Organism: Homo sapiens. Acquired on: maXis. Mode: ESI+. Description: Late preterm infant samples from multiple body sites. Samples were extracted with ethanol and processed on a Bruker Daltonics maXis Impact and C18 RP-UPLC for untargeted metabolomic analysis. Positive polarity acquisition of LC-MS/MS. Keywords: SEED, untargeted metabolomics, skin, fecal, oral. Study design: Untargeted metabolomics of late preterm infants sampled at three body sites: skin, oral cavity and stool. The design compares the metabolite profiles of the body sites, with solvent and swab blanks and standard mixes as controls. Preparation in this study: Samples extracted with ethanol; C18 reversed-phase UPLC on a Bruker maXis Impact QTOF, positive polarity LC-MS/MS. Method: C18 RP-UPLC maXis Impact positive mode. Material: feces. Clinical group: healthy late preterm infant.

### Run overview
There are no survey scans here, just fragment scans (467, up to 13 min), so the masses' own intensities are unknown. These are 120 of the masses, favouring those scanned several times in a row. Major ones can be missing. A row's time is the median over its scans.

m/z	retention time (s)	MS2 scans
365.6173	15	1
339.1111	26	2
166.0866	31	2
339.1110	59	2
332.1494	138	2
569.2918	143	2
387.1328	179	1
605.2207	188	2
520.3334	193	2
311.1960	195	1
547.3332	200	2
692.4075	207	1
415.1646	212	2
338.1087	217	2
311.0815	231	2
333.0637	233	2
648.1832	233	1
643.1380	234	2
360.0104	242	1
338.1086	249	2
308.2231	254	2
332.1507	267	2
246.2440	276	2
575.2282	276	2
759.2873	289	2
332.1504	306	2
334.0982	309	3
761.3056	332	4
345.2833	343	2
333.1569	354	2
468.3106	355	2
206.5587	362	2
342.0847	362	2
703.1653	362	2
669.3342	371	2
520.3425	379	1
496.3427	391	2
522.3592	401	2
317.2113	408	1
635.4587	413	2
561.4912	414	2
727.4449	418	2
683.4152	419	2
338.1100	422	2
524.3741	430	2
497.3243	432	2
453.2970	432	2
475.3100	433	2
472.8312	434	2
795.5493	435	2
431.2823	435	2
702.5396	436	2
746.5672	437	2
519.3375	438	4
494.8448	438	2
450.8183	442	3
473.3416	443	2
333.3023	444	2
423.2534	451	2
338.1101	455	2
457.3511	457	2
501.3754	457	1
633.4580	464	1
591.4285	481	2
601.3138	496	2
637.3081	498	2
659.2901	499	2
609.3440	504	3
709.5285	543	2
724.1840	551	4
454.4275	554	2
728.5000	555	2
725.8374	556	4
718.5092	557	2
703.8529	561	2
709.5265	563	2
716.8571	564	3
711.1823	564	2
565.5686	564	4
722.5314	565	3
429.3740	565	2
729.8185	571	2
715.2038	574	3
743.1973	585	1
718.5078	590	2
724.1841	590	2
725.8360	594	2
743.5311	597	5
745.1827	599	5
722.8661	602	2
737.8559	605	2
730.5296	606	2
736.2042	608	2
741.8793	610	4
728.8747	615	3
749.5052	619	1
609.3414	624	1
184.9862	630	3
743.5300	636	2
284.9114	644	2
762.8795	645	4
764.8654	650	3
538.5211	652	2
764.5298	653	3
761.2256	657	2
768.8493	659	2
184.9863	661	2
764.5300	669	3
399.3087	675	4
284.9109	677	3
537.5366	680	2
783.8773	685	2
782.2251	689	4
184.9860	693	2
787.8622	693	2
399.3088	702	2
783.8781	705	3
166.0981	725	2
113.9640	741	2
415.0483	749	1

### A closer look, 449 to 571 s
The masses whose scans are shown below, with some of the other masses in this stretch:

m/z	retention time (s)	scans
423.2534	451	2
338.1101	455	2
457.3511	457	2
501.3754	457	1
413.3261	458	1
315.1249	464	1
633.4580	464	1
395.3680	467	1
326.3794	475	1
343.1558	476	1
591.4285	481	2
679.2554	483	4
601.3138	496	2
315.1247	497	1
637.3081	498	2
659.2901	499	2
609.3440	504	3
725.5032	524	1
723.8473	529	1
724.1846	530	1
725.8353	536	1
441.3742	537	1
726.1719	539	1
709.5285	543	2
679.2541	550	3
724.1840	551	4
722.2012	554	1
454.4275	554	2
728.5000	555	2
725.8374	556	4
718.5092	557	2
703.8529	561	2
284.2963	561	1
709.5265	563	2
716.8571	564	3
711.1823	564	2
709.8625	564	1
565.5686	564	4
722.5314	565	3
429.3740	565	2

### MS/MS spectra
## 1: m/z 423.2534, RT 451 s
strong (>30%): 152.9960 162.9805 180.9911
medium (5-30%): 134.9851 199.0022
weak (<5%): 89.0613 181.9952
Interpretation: Tentatively dibutyl 2-dibutoxyphosphorylbutanedioate, CCCCOC(=O)CC(C(=O)OCCCC)P(=O)(OCCCC)OCCCC (C20H39O7P, [M+H]+). A better scan would help confirm this. (p = 0.57).
Chance of each structure for C20H39O7P [M+H]+:
- dibutyl 2-dibutoxyphosphorylbutanedioate, CCCCOC(=O)CC(C(=O)OCCCC)P(=O)(OCCCC)OCCCC 0.57
- something else 0.43
Fragment ions:
- 180.9911: C4H6O6P+
- 162.9805: C4H4O5P+
- 152.9960: C3H6O5P+
- 134.9851: C3H4O4P+
- 89.0613: C4H9O2+

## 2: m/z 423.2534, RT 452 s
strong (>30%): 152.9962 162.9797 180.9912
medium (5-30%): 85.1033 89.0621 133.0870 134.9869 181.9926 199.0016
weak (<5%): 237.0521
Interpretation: Tentatively dibutyl 2-dibutoxyphosphorylbutanedioate, CCCCOC(=O)CC(C(=O)OCCCC)P(=O)(OCCCC)OCCCC (C20H39O7P, [M+H]+). A better scan would help confirm this. (p = 0.55).
Chance of each structure for C20H39O7P [M+H]+:
- dibutyl 2-dibutoxyphosphorylbutanedioate, CCCCOC(=O)CC(C(=O)OCCCC)P(=O)(OCCCC)OCCCC 0.55
- something else 0.45
Fragment ions:
- 237.0521: C8H14O6P+
- 199.0016: C4H8O7P+
- 180.9912: C4H6O6P+
- 162.9797: C4H4O5P+
- 152.9962: C3H6O5P+
- 133.0870: C6H13O3+

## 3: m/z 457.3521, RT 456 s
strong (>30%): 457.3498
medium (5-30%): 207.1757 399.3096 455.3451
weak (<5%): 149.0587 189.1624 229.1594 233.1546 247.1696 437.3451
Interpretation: Ion formula probably C24H50NaO6+. This ion alone may not settle the call.

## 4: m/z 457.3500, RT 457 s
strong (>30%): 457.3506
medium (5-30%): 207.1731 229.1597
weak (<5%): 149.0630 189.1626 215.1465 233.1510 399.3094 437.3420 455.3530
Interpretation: Ion formula probably C24H50NaO6+. This ion alone may not settle the call.

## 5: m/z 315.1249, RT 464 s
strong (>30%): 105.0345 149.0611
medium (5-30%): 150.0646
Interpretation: Likely Diethylene glycol dibenzoate, O=C(OCCOCCOC(=O)c1ccccc1)c1ccccc1 or a close isomer (C18H18O5, [M+H]+). (p = 0.89).
Chance of each structure for C18H18O5 [M+H]+:
- Diethylene glycol dibenzoate, O=C(OCCOCCOC(=O)c1ccccc1)c1ccccc1 0.42
- something else 0.58
Fragment ions:
- 149.0611: C9H9O2+
- 105.0345: C7H5O+

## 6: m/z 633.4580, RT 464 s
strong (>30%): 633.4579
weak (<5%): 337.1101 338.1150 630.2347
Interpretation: Ion formula probably C32H66NaO10+. This ion alone may not settle the call.

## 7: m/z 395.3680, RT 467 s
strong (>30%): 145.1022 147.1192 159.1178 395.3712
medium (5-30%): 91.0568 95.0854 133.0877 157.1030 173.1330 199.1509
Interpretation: Ion formula probably C29H47+. (p = 0.88). Class: Steroids and steroid derivatives.
Chance of each structure:
- Ikshusterol, CCC(CCC(C)C1CCC2C3C(O)C=C4CC(O)CCC4(C)C3CCC12C)C(C)C as [M+H-2H2O]+ 0.19
- Stigmast-4-ene-3,6-diol, CCC(CCC(C)C1CCC2C3CC(O)C4=CC(O)CCC4(C)C3CCC12C)C(C)C as [M+H-2H2O]+ 0.04
- CCC(CCC(C)C1CCC2C3C=CC4=CC=CCC4(C)C3CCC12C)C(C)C as [M+H]+ 0.04
- something else 0.73
Fragment ions:
- 395.3712: C29H47+ precursor
- 173.1330: C13H17+
- 159.1178: C12H15+
- 157.1030: C12H13+
- 145.1022: C11H13+
- 95.0854: C7H11+

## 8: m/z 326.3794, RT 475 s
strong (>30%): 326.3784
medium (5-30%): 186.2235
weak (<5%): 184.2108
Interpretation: [M]+ of C22H48N; a weak lead is Didecyl-dimethylammonium, CCCCCCCCCC[N+](C)(C)CCCCCCCCCC or something close to it. (p = 0.67). Class: Organonitrogen compounds. A better scan would help confirm this.
Fragment ions:
- 326.3784: C22H48N+ precursor
- 186.2235: C12H28N+

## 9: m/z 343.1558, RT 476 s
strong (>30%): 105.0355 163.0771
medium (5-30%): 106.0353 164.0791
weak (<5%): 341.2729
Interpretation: Likely Di(propylene glycol) dibenzoate, CC(COCC(C)OC(=O)c1ccccc1)OC(=O)c1ccccc1 or a close isomer (C20H22O5, [M+H]+). (p = 0.71). Class: Benzene and substituted derivatives. A better scan would help confirm this.
Chance of each structure for C20H22O5 [M+H]+:
- Di(propylene glycol) dibenzoate, CC(COCC(C)OC(=O)c1ccccc1)OC(=O)c1ccccc1 0.42
- 3-(3-benzoyloxypropoxy)propyl benzoate, O=C(OCCCOCCCOC(=O)c1ccccc1)c1ccccc1 0.16
- 2-(2-benzoyloxypropoxy)propyl benzoate, CC(COC(=O)c1ccccc1)OCC(C)OC(=O)c1ccccc1 0.10
- 3-(2-benzoyloxypropoxy)propyl benzoate, CC(COCCCOC(=O)c1ccccc1)OC(=O)c1ccccc1 0.08
- something else 0.24
Fragment ions:
- 163.0771: C10H11O2+

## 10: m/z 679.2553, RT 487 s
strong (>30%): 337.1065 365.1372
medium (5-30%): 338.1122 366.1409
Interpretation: Formula candidates: C40H39O10+, score 0.15.

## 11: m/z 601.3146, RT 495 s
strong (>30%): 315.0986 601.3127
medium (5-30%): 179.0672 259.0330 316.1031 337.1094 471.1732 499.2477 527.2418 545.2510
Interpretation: Ion C28H51NaO10P+, likely [M+Na]+ of C28H51O10P; structure open. (p = 0.81).
Fragment ions:
- 601.3127: C28H51NaO10P+ precursor
- 545.2510: C24H43NaO10P+ loss of C4H8
- 527.2418: C24H41NaO9P+ loss of C4H10O

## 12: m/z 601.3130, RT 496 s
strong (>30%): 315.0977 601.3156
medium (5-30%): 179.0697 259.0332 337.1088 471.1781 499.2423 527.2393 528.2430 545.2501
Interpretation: Ion C28H51NaO10P+, likely [M+Na]+ of C28H51O10P; structure open. (p = 0.83).
Fragment ions:
- 601.3156: C28H51NaO10P+ precursor
- 545.2501: C24H43NaO10P+ loss of C4H8
- 527.2393: C24H41NaO9P+ loss of C4H10O
- 499.2423: C23H41NaO8P+
- 471.1781: C20H33NaO9P+
- 337.1088: C13H22O8P+
- 315.0977: C12H21NaO6P+
- 179.0697: C8H12NaO3+

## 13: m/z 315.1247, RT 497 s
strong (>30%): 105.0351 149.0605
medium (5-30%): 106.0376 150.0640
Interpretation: Likely Diethylene glycol dibenzoate, O=C(OCCOCCOC(=O)c1ccccc1)c1ccccc1 or a close isomer (C18H18O5, [M+H]+). (p = 0.89).
Chance of each structure for C18H18O5 [M+H]+:
- Diethylene glycol dibenzoate, O=C(OCCOCCOC(=O)c1ccccc1)c1ccccc1 0.42
- something else 0.58
Fragment ions:
- 149.0605: C9H9O2+
- 105.0351: C7H5O+

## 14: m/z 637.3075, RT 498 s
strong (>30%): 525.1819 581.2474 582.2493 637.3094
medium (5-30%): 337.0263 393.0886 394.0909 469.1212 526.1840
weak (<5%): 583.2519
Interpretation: Ion formula probably C33H51O8P2+. (p = 0.58).
Chance of each structure for C33H50O8P2 [M+H]+:
- CC(C)(C)c1ccc(OP2(=O)OCC3(CO2)COP(=O)(Oc2ccc(C(C)(C)C)cc2C(C)(C)C)OC3)c(C(C)(C)C)c1 0.47
- something else 0.53
Fragment ions:
- 637.3094: C33H51O8P2+ precursor
- 581.2474: C29H43O8P2+ loss of C4H8
- 525.1819: C25H35O8P2+
- 469.1212: C21H27O8P2+
- 393.0886: C15H23O8P2+

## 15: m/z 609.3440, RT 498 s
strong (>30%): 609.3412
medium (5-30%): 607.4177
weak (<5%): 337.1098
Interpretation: Ion formula probably C34H50NaO8+. A better scan would help confirm this.

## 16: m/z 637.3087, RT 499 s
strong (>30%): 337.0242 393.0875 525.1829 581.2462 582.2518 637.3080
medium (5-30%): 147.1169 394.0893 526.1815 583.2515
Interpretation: Ion formula probably C33H51O8P2+. (p = 0.58).
Chance of each structure for C33H50O8P2 [M+H]+:
- CC(C)(C)c1ccc(OP2(=O)OCC3(CO2)COP(=O)(Oc2ccc(C(C)(C)C)cc2C(C)(C)C)OC3)c(C(C)(C)C)c1 0.47
- something else 0.53
Fragment ions:
- 637.3080: C33H51O8P2+ precursor
- 581.2462: C29H43O8P2+ loss of C4H8
- 525.1829: C25H35O8P2+
- 393.0875: C15H23O8P2+
- 147.1169: C11H15+

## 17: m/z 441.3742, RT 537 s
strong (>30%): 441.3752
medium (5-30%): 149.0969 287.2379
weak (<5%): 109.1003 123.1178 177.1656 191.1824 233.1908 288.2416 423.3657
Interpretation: Likely 11-oxo-alpha-amyrin, CC1CCC2(C)CCC3(C)C(=CC(=O)C4C5(C)CCC(O)C(C)(C)C5CCC43C)C2C1C or a close isomer (C30H48O2, [M+H]+). (p = 0.76). Class: Prenol lipids.
Chance of each structure for C30H48O2 [M+H]+:
- 11-oxo-alpha-amyrin, CC1CCC2(C)CCC3(C)C(=CC(=O)C4C5(C)CCC(O)C(C)(C)C5CCC43C)C2C1C 0.11
- 11-oxo-beta-amyrin, CC1(C)CCC2(C)CCC3(C)C(=CC(=O)C4C5(C)CCC(O)C(C)(C)C5CCC43C)C2C1 0.08
- something else 0.81
Fragment ions:
- 441.3752: C30H49O2+ precursor
- 423.3657: C30H47O+ loss of H2O
- 287.2379: C20H31O+
- 233.1908: C16H25O+
- 177.1656: C13H21+
- 149.0969: C10H13O+
- 123.1178: C9H15+

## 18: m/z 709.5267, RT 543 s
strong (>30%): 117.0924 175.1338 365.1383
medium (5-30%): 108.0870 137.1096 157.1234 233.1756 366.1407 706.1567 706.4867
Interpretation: Small ions: 117.0924 C6H13O2+.

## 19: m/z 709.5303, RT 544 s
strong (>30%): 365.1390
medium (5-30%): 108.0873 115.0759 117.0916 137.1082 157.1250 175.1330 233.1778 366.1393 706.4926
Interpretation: Small ions: 137.1082 C8H13N2+.

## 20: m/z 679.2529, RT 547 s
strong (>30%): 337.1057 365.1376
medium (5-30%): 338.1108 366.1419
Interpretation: Formula candidates: C33H44O13P+, score 0.18.

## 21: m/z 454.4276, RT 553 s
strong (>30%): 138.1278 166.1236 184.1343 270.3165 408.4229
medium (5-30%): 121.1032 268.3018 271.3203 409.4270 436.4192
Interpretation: [M+H]+ of C28H55NO3; a weak lead is 10-(octadecylamino)-10-oxodecanoic acid, CCCCCCCCCCCCCCCCCCNC(=O)CCCCCCCCC(=O)O or something close to it. (p = 0.68). Class: Fatty Acyls.
Fragment ions:
- 436.4192: C28H54NO2+ loss of H2O
- 408.4229: C27H54NO+ loss of CH2O2
- 270.3165: C18H40N+
- 268.3018: C18H38N+
- 184.1343: C10H18NO2+
- 166.1236: C10H16NO+
- 138.1278: C9H16N+

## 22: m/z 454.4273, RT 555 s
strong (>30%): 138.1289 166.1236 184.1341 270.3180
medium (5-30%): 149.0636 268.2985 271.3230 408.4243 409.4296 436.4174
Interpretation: [M+H]+ of C28H55NO3; a weak lead is 10-(octadecylamino)-10-oxodecanoic acid, CCCCCCCCCCCCCCCCCCNC(=O)CCCCCCCCC(=O)O or something close to it. (p = 0.68). Class: Fatty Acyls.
Fragment ions:
- 436.4174: C28H54NO2+ loss of H2O
- 408.4243: C27H54NO+ loss of CH2O2
- 270.3180: C18H40N+
- 184.1341: C10H18NO2+
- 166.1236: C10H16NO+
- 138.1289: C9H16N+

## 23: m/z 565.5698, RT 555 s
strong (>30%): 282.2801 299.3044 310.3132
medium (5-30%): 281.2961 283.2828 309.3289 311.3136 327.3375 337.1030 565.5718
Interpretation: Likely N-[2-(hexadecanoylamino)ethyl]octadecanamide, CCCCCCCCCCCCCCCCCC(=O)NCCNC(=O)CCCCCCCCCCCCCCC or a close isomer (C36H72N2O2, [M+H]+). (p = 0.73). Class: Fatty Acyls.
Fragment ions:
- 565.5718: C36H73N2O2+ precursor
- 327.3375: C20H43N2O+
- 310.3132: C20H40NO+
- 309.3289: C20H41N2+
- 282.2801: C18H36NO+
- 281.2961: C18H37N2+

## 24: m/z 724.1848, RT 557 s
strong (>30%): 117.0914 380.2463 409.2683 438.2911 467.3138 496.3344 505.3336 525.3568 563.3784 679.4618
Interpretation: No confident match or formula.

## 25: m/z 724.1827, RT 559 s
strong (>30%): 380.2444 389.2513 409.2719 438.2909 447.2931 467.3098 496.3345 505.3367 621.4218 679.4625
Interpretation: Unknown.

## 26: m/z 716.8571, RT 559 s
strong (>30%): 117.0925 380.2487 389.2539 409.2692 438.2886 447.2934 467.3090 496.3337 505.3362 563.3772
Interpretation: Small ions: 117.0925 C6H13O2+.

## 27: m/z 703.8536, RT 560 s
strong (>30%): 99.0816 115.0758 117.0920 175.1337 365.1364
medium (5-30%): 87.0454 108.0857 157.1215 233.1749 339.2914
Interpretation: Small ions: 99.0816 C6H11O+, 87.0454 C4H7O2+.

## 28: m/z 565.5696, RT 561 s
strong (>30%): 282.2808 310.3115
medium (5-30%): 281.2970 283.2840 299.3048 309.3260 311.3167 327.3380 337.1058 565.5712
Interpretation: Likely N-[2-(hexadecanoylamino)ethyl]octadecanamide, CCCCCCCCCCCCCCCCCC(=O)NCCNC(=O)CCCCCCCCCCCCCCC or a close isomer (C36H72N2O2, [M+H]+). (p = 0.73). Class: Fatty Acyls.
Fragment ions:
- 565.5712: C36H73N2O2+ precursor
- 327.3380: C20H43N2O+
- 310.3115: C20H40NO+
- 309.3260: C20H41N2+
- 282.2808: C18H36NO+
- 281.2970: C18H37N2+

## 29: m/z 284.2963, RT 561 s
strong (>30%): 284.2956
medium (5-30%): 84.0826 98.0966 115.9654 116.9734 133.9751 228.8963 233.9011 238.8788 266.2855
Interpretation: Ion formula probably C18H38NO+. Possibly formed in the source.

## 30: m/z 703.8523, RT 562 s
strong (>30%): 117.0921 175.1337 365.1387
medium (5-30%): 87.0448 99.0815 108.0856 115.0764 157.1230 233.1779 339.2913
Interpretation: Small ions: 87.0448 C4H7O2+.

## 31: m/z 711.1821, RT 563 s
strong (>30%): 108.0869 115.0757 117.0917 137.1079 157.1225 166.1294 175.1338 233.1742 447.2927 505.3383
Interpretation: Small ions: 137.1079 C8H13N2+.

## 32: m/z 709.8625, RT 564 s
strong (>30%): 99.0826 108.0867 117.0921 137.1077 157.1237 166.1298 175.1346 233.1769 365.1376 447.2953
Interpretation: Small ions: 137.1077 C8H13N2+.

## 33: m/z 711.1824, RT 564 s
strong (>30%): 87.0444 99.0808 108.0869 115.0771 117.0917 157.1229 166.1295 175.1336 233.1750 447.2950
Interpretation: Small ions: 115.0771 C6H11O2+, 87.0444 C4H7O2+.

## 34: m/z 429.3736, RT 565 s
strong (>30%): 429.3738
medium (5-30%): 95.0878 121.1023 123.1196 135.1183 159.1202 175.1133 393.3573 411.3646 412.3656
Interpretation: Ion C29H49O2+, likely [M+H]+ of C29H48O2; structure open. (p = 0.82). Class: Steroids and steroid derivatives.
Chance of each structure for C29H48O2 [M+H]+:
- CCC(CCC(C)C1CCC2C3C(=O)C=C4CC(O)CCC4(C)C3CCC12C)C(C)C 0.30
- CCC(CCC(C)C1CCC2C3CC(O)=C4CC(=O)CCC4(C)C3CCC12C)C(C)C 0.16
- 1alpha-Hydroxyvitamin D5, C=C1C(=CC=C2CCCC3(C)C2CCC3C(C)CCC(CC)C(C)C)CC(O)CC1O 0.13
- something else 0.41
Fragment ions:
- 429.3738: C29H49O2+ precursor
- 411.3646: C29H47O+ loss of H2O
- 175.1133: C12H15O+
- 135.1183: C10H15+
- 121.1023: C9H13+

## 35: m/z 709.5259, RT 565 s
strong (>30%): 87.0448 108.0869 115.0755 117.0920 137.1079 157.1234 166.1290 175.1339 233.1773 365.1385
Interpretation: Small ions: 137.1079 C8H13N2+, 87.0448 C4H7O2+.

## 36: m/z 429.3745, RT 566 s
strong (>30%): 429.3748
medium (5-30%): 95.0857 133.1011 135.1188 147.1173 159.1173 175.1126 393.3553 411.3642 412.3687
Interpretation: [M+H]+ of C29H48O2; a weak lead is CCC(CCC(C)C1CCC2C3C(=O)C=C4CC(O)CCC4(C)C3CCC12C)C(C)C or something close to it. (p = 0.50). Class: Steroids and steroid derivatives.
Chance of each structure for C29H48O2 [M+H]+:
- CCC(CCC(C)C1CCC2C3C(=O)C=C4CC(O)CCC4(C)C3CCC12C)C(C)C 0.24
- 6alpha-hydroxystigmast-4-en-3-one, CCC(CCC(C)C1CCC2C3CC(O)C4=CC(=O)CCC4(C)C3CCC12C)C(C)C 0.10
- CCC(CCC(C)C1CCC2C3C(C=O)=C4CC(O)CCC4(C)C3CCC12C)C(C)C 0.05
- something else 0.61
Fragment ions:
- 429.3748: C29H49O2+ precursor
- 411.3642: C29H47O+ loss of H2O
- 393.3553: C29H45+ loss of 2 H2O
- 175.1126: C12H15O+
- 159.1173: C12H15+
- 147.1173: C11H15+
- 135.1188: C10H15+
- 133.1011: C10H13+
- 95.0857: C7H11+

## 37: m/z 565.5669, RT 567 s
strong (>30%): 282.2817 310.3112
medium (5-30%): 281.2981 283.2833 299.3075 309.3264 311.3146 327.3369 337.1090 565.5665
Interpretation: Likely N-[2-(hexadecanoylamino)ethyl]octadecanamide, CCCCCCCCCCCCCCCCCC(=O)NCCNC(=O)CCCCCCCCCCCCCCC or a close isomer (C36H72N2O2, [M+H]+). (p = 0.73). Class: Fatty Acyls.
Fragment ions:
- 565.5665: C36H73N2O2+ precursor
- 327.3369: C20H43N2O+
- 310.3112: C20H40NO+
- 309.3264: C20H41N2+
- 299.3075: C18H39N2O+
- 282.2817: C18H36NO+
- 281.2981: C18H37N2+

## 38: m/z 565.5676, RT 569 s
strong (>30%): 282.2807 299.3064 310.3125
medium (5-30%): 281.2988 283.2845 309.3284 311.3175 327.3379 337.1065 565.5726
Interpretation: Likely N-[2-(hexadecanoylamino)ethyl]octadecanamide, CCCCCCCCCCCCCCCCCC(=O)NCCNC(=O)CCCCCCCCCCCCCCC or a close isomer (C36H72N2O2, [M+H]+). (p = 0.73). Class: Fatty Acyls.
Fragment ions:
- 565.5726: C36H73N2O2+ precursor
- 327.3379: C20H43N2O+
- 310.3125: C20H40NO+
- 309.3284: C20H41N2+
- 299.3064: C18H39N2O+
- 282.2807: C18H36NO+
- 281.2988: C18H37N2+

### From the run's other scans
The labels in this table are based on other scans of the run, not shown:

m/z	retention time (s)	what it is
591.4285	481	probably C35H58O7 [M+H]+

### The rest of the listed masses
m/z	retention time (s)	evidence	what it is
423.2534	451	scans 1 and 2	tentatively dibutyl 2-dibutoxyphosphorylbutanedioate, C20H39O7P [M+H]+, usually a lab contaminant
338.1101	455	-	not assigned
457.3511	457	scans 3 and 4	tentatively C24H50NaO6+
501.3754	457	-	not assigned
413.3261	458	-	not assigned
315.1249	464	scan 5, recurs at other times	likely Diethylene glycol dibenzoate or an isomer, C18H18O5 [M+H]+, usually a lab contaminant (perhaps background, or a peak's tail)
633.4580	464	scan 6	tentatively C32H66NaO10+
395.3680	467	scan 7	tentatively C29H47+
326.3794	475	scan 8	tentatively Didecyl-dimethylammonium or an isomer, C22H48N [M]+, usually a lab contaminant
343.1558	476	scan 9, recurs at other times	likely Di(propylene glycol) dibenzoate or an isomer, C20H22O5 [M+H]+, usually a lab contaminant (perhaps background, or a peak's tail)
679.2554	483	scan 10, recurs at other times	not assigned (perhaps background, or a peak's tail)
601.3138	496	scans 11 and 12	probably C28H51O10P [M+Na]+
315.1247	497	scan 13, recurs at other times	likely Diethylene glycol dibenzoate or an isomer, C18H18O5 [M+H]+, usually a lab contaminant (perhaps background, or a peak's tail)
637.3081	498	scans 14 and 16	tentatively C33H51O8P2+
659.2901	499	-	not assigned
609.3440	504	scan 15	tentatively C34H50NaO8+
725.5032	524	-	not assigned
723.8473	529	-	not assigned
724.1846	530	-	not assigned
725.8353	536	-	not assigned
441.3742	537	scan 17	likely 11-oxo-alpha-amyrin or an isomer, C30H48O2 [M+H]+
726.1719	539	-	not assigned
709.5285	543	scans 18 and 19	not assigned
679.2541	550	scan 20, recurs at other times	not assigned (perhaps background, or a peak's tail)
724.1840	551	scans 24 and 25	not assigned
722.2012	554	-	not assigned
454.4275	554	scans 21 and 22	tentatively 10-(octadecylamino)-10-oxodecanoic acid or an isomer, C28H55NO3 [M+H]+, usually a lab contaminant
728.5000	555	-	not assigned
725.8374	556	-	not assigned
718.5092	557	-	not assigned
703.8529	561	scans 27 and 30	not assigned
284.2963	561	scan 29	tentatively C18H38NO+
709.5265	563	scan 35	not assigned
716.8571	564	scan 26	not assigned
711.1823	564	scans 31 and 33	not assigned
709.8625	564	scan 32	not assigned
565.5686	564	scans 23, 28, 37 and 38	likely N-[2-(hexadecanoylamino)ethyl]octadecanamide or an isomer, C36H72N2O2 [M+H]+, usually a lab contaminant
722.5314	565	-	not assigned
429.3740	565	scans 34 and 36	tentatively CCC(CCC(C)C1CCC2C3C(=O)C=C4CC(O)CCC4(C)C3CCC12C)C(C)C or an isomer, C29H48O2 [M+H]+